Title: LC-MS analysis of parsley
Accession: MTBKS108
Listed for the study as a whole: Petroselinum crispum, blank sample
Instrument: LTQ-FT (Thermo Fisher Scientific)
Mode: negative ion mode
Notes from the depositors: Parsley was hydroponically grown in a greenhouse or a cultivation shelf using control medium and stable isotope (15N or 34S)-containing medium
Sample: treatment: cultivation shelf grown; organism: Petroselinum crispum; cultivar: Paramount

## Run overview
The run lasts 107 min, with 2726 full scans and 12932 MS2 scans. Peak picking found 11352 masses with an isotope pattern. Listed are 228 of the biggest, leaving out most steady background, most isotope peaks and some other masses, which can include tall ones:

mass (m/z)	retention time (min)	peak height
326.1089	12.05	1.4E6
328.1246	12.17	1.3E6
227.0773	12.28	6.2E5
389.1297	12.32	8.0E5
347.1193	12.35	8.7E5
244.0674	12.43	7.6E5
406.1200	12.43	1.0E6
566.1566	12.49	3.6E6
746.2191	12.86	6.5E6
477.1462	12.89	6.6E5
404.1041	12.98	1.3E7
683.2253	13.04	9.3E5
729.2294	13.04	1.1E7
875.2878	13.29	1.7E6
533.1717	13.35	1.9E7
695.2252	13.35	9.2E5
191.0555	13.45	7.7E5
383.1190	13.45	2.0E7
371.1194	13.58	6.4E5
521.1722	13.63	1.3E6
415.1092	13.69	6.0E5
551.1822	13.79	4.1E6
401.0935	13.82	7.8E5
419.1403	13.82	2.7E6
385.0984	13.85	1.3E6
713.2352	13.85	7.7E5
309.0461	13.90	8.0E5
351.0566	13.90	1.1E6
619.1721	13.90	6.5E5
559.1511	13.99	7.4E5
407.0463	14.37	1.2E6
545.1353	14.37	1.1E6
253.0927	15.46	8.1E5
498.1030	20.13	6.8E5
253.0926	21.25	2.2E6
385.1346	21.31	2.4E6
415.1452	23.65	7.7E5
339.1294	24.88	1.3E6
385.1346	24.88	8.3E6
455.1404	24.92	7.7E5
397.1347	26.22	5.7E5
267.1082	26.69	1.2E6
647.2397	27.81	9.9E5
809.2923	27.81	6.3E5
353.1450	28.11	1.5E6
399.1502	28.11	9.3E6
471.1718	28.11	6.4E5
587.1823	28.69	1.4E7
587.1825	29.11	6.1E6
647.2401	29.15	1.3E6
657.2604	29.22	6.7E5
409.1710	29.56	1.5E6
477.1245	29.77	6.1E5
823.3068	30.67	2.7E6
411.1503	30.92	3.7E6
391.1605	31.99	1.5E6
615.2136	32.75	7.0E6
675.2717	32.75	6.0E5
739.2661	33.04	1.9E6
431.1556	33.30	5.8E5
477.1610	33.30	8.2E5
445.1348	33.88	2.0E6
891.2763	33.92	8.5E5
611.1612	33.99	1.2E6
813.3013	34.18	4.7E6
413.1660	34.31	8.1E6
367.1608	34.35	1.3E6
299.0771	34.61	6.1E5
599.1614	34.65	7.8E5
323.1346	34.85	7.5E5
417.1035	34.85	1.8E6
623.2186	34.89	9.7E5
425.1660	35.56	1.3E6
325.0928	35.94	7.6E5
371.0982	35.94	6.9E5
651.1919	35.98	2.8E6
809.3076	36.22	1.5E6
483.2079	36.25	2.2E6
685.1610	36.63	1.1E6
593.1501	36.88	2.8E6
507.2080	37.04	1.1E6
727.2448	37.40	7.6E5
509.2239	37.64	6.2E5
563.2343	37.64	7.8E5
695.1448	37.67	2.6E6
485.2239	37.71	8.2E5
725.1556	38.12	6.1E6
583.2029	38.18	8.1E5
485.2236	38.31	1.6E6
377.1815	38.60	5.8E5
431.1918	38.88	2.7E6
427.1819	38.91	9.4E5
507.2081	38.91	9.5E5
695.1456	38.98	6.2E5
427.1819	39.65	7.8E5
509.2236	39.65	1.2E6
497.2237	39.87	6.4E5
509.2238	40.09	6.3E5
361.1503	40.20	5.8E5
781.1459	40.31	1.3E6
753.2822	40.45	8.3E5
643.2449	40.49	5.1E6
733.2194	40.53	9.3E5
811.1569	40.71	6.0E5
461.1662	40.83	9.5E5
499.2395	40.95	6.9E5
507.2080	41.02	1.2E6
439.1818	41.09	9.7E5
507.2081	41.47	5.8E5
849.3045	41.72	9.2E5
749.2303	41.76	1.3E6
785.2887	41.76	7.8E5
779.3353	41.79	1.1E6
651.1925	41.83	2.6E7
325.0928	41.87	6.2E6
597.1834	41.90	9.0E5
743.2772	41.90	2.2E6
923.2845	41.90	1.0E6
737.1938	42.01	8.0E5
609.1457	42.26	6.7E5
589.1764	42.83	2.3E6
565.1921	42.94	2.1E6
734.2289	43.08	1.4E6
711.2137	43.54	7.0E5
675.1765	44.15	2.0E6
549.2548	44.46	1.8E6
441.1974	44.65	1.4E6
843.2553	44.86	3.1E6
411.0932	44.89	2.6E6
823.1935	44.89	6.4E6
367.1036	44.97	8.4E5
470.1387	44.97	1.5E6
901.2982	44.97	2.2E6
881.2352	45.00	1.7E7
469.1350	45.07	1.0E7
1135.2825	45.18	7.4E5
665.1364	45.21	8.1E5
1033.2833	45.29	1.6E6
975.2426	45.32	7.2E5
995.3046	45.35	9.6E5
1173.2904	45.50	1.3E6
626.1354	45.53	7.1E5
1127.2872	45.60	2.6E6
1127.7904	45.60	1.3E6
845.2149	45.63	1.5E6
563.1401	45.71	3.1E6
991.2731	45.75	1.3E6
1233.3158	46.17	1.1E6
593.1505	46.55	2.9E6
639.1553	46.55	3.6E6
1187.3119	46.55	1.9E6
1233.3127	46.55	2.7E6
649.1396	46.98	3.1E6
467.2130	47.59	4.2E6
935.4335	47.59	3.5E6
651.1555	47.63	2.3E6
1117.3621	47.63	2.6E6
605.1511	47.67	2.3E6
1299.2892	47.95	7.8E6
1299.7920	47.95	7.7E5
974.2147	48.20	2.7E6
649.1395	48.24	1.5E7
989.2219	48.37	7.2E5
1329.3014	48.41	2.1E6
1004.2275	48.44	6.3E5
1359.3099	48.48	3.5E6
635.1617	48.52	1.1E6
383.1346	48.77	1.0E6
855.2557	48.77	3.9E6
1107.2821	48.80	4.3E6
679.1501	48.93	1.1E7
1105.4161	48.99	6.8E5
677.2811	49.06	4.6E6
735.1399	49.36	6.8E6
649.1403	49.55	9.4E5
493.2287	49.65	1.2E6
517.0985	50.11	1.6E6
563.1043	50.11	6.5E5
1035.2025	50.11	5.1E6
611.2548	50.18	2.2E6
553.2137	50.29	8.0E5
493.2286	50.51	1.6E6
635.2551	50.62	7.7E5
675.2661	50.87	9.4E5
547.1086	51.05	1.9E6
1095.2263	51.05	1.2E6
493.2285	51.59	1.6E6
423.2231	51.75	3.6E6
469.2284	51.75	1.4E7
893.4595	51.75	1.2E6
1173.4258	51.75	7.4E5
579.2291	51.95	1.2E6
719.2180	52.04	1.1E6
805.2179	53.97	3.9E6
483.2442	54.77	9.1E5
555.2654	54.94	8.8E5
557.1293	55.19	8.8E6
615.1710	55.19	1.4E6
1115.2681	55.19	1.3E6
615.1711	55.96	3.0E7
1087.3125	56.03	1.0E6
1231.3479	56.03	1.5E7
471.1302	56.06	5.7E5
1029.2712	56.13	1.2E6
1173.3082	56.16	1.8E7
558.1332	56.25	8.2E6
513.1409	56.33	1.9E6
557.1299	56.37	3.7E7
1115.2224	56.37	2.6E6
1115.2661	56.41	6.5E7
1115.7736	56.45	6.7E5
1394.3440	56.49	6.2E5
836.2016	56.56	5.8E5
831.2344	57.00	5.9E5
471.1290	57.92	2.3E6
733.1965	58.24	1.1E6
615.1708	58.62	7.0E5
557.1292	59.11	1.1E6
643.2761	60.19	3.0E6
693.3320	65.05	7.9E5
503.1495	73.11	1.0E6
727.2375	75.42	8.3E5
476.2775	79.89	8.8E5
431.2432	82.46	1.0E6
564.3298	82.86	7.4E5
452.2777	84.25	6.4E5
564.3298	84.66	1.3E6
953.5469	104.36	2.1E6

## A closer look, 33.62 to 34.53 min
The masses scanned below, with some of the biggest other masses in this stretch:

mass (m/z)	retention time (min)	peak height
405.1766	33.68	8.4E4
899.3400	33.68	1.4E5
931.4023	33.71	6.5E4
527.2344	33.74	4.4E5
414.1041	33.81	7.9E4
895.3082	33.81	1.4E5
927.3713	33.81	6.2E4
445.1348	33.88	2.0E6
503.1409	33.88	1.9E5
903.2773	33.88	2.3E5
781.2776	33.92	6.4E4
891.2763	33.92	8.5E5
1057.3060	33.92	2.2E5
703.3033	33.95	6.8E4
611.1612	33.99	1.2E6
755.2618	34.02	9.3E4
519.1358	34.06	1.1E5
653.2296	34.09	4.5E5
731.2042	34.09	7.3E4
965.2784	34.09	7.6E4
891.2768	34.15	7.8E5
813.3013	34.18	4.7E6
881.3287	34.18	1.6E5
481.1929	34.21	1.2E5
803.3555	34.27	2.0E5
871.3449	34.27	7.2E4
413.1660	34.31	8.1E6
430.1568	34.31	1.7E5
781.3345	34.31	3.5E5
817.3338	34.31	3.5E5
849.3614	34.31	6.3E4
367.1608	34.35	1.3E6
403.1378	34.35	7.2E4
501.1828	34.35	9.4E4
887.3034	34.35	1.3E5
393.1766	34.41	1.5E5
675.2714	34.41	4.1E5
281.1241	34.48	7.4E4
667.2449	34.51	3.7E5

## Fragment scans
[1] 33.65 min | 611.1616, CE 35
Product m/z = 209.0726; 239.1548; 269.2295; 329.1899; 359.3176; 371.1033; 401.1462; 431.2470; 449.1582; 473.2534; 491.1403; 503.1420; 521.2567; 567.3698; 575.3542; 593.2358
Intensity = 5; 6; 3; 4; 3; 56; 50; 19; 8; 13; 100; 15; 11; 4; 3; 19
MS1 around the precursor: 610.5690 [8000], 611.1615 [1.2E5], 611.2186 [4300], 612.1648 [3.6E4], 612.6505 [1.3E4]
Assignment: Tentative composition C27H31O16-.
Peak assignments:
  503.1420 C21H27O14-
  491.1403 C20H27O14-
  401.1462 C18H25O10-

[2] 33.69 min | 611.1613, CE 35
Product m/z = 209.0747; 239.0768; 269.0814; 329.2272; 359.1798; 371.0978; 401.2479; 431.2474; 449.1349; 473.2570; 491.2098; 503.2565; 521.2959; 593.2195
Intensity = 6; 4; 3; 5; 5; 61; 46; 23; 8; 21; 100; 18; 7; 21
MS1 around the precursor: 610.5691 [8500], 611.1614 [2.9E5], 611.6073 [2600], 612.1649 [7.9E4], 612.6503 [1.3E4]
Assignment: Tentative composition C27H31O16-. Much of the strong signal is not assigned to this ion.

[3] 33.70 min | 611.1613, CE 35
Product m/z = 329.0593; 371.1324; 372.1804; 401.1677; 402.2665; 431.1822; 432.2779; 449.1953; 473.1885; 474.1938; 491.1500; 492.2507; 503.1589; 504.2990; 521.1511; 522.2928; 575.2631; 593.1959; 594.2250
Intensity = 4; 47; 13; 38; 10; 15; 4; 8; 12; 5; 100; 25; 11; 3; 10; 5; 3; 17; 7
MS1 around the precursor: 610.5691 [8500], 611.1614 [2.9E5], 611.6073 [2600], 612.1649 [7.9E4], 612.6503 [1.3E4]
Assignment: Tentative composition C27H31O16-. This scan alone may not settle the call. Much of the strong signal is not assigned to this ion.

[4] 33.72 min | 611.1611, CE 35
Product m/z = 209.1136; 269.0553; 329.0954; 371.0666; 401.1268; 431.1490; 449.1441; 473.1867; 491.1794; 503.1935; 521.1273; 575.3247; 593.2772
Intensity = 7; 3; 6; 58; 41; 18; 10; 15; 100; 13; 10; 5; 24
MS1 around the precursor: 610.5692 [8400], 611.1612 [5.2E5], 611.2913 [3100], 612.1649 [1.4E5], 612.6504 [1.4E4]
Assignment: Tentative composition C27H31O16-. This scan alone may not settle the call.

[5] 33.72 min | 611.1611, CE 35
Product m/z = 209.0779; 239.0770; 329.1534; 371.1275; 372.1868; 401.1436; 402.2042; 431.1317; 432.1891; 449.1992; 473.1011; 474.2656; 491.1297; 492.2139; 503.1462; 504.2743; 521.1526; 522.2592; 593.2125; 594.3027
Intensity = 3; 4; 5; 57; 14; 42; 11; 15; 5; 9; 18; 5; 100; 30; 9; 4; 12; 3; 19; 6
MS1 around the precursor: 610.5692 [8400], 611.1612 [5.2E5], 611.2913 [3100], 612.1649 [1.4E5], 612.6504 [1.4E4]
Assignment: Tentative composition C27H31O16-. This scan alone may not settle the call. Much of the strong signal is not assigned to this ion.

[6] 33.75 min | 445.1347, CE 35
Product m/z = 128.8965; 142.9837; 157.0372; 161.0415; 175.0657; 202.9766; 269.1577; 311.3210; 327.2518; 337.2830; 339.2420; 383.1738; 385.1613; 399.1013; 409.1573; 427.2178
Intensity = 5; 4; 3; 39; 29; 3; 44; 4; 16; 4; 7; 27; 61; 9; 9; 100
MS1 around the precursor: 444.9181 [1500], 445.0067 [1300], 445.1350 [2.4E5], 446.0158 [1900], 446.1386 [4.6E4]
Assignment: Tentative composition C19H25O12-. Much of the strong signal is not assigned to this ion.

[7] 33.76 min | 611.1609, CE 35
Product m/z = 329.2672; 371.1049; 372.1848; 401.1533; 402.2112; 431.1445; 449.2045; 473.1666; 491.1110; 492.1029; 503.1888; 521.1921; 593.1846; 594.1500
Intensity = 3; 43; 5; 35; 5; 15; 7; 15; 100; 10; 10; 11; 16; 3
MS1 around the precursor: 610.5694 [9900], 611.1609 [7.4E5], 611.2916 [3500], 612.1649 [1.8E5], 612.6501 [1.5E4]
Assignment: Tentative composition C27H31O16-. This scan alone may not settle the call. Much of the strong signal is not assigned to this ion.

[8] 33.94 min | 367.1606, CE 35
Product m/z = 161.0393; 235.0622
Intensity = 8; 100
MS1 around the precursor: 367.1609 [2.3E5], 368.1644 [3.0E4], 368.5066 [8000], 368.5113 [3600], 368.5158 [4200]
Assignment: Tentative composition C15H27O10-. This scan alone may not settle the call.
Peak assignments:
  235.0622 C12H11O5-

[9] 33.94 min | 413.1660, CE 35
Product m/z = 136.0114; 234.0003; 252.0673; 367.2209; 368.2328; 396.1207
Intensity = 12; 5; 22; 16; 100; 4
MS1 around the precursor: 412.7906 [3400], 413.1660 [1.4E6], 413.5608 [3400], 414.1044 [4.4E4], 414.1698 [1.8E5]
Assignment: Elutes with scan 8, and together they fit one molecule, C15H28O10, as [M-H]- there and [M+HCOO]- here. The ion is then C16H29O12-.

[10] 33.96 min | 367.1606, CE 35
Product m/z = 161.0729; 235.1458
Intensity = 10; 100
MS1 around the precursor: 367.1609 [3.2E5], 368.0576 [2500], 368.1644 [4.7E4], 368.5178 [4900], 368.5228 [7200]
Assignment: Tentative composition C15H27O10-. This scan alone may not settle the call. Much of the strong signal is not assigned to this ion.

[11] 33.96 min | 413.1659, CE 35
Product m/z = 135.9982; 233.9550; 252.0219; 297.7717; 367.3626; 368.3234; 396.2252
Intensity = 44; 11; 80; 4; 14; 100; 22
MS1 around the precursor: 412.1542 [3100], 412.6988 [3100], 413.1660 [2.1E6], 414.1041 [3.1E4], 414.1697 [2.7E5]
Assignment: Elutes with scan 8, and the two masses fit one molecule, C15H28O10, as [M-H]- there and [M+HCOO]- here. That would make the ion C16H29O12-.

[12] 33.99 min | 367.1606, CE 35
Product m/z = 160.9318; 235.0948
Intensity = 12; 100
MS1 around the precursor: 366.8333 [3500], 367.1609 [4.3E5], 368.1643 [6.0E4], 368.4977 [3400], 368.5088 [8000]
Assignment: Tentative composition C15H27O10-. This scan alone may not settle the call. Much of the strong signal is not assigned to this ion.

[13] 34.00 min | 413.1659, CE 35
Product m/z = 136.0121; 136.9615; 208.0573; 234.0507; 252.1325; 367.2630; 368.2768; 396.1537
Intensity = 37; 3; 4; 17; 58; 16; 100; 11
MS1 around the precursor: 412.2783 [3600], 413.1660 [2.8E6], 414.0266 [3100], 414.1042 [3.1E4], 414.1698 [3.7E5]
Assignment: Elutes with scan 8, and together they fit one molecule, C15H28O10, as [M-H]- there and [M+HCOO]- here. So this ion is probably C16H29O12-.

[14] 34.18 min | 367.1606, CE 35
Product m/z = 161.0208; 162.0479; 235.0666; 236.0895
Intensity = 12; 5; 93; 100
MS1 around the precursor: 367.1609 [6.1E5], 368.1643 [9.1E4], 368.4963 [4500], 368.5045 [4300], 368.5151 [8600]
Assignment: Tentative composition C15H27O10-. This ion alone may not settle the call.

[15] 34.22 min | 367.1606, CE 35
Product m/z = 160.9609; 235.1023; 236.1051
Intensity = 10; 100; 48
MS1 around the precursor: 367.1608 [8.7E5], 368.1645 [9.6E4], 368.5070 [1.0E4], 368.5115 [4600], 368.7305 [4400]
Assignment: Tentative composition C15H27O10-. This ion alone may not settle the call.

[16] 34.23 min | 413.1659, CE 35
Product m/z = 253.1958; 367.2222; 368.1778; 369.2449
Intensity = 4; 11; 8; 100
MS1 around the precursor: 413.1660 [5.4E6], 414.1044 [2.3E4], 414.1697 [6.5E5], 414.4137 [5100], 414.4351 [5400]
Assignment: This mass peaks at the same time as that of scan 8, and together they fit one molecule, C15H28O10, as [M-H]- there and [M+HCOO]- here. So this ion is probably C16H29O12-.

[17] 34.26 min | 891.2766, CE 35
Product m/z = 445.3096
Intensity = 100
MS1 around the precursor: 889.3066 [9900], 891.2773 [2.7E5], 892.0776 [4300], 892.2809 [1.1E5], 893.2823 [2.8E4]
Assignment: Tentative composition C38H51O24-.
Peak assignments:
  445.3096 C31H41O2-

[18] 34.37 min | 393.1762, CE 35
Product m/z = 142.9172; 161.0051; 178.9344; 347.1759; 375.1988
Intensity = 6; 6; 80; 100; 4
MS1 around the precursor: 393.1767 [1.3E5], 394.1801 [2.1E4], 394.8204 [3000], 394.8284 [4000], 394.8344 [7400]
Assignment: Tentative composition C17H29O10-.

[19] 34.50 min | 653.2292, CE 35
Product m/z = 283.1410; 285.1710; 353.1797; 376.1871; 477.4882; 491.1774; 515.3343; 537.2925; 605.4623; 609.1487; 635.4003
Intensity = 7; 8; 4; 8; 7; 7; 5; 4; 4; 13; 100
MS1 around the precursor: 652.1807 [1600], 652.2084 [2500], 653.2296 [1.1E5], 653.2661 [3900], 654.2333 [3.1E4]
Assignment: Tentative composition C27H41O18-. Much of the strong signal is not assigned to this ion.

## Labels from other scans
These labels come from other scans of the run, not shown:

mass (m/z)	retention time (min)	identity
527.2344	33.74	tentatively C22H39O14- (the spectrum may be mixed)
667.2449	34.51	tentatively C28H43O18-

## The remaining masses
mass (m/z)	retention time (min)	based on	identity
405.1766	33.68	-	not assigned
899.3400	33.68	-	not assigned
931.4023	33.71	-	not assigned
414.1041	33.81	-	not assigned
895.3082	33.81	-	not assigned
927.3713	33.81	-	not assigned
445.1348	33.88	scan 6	tentatively C19H25O12- (the spectrum may be mixed)
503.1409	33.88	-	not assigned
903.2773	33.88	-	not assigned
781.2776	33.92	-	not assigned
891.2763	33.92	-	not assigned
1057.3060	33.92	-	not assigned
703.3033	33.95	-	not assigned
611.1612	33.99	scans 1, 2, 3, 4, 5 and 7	tentatively C27H31O16-
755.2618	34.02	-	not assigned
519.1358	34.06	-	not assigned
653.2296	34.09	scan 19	tentatively C27H41O18- (the spectrum may be mixed)
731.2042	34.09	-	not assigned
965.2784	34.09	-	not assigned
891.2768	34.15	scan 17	tentatively C38H51O24-
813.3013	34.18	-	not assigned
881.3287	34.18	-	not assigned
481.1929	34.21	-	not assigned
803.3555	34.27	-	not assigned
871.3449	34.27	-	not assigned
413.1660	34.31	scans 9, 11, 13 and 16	tentatively C16H29O12- (the spectrum may be mixed), which with 367.1608, 403.1378 and 430.1568 fits [M+HCOO]- of C15H28O10
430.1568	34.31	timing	probably [M+NO3]- of the molecule that gives 413.1660 (tentatively C15H28O10)
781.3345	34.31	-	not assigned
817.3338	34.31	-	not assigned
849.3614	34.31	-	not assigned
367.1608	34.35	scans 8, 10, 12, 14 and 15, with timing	probably [M-H]- of the molecule that gives 413.1660 (tentatively C15H28O10)
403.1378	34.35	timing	probably [M+Cl]- of the molecule that gives 413.1660 (tentatively C15H28O10)
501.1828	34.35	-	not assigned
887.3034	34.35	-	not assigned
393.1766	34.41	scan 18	tentatively C17H29O10-
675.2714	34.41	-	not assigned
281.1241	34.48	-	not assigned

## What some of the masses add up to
- At 34.31 min, 4 masses probably come from one molecule, C15H28O10: 413.1660 [M+HCOO]-, 367.1608 [M-H]-, 403.1378 [M+Cl]- and 430.1568 [M+NO3]-.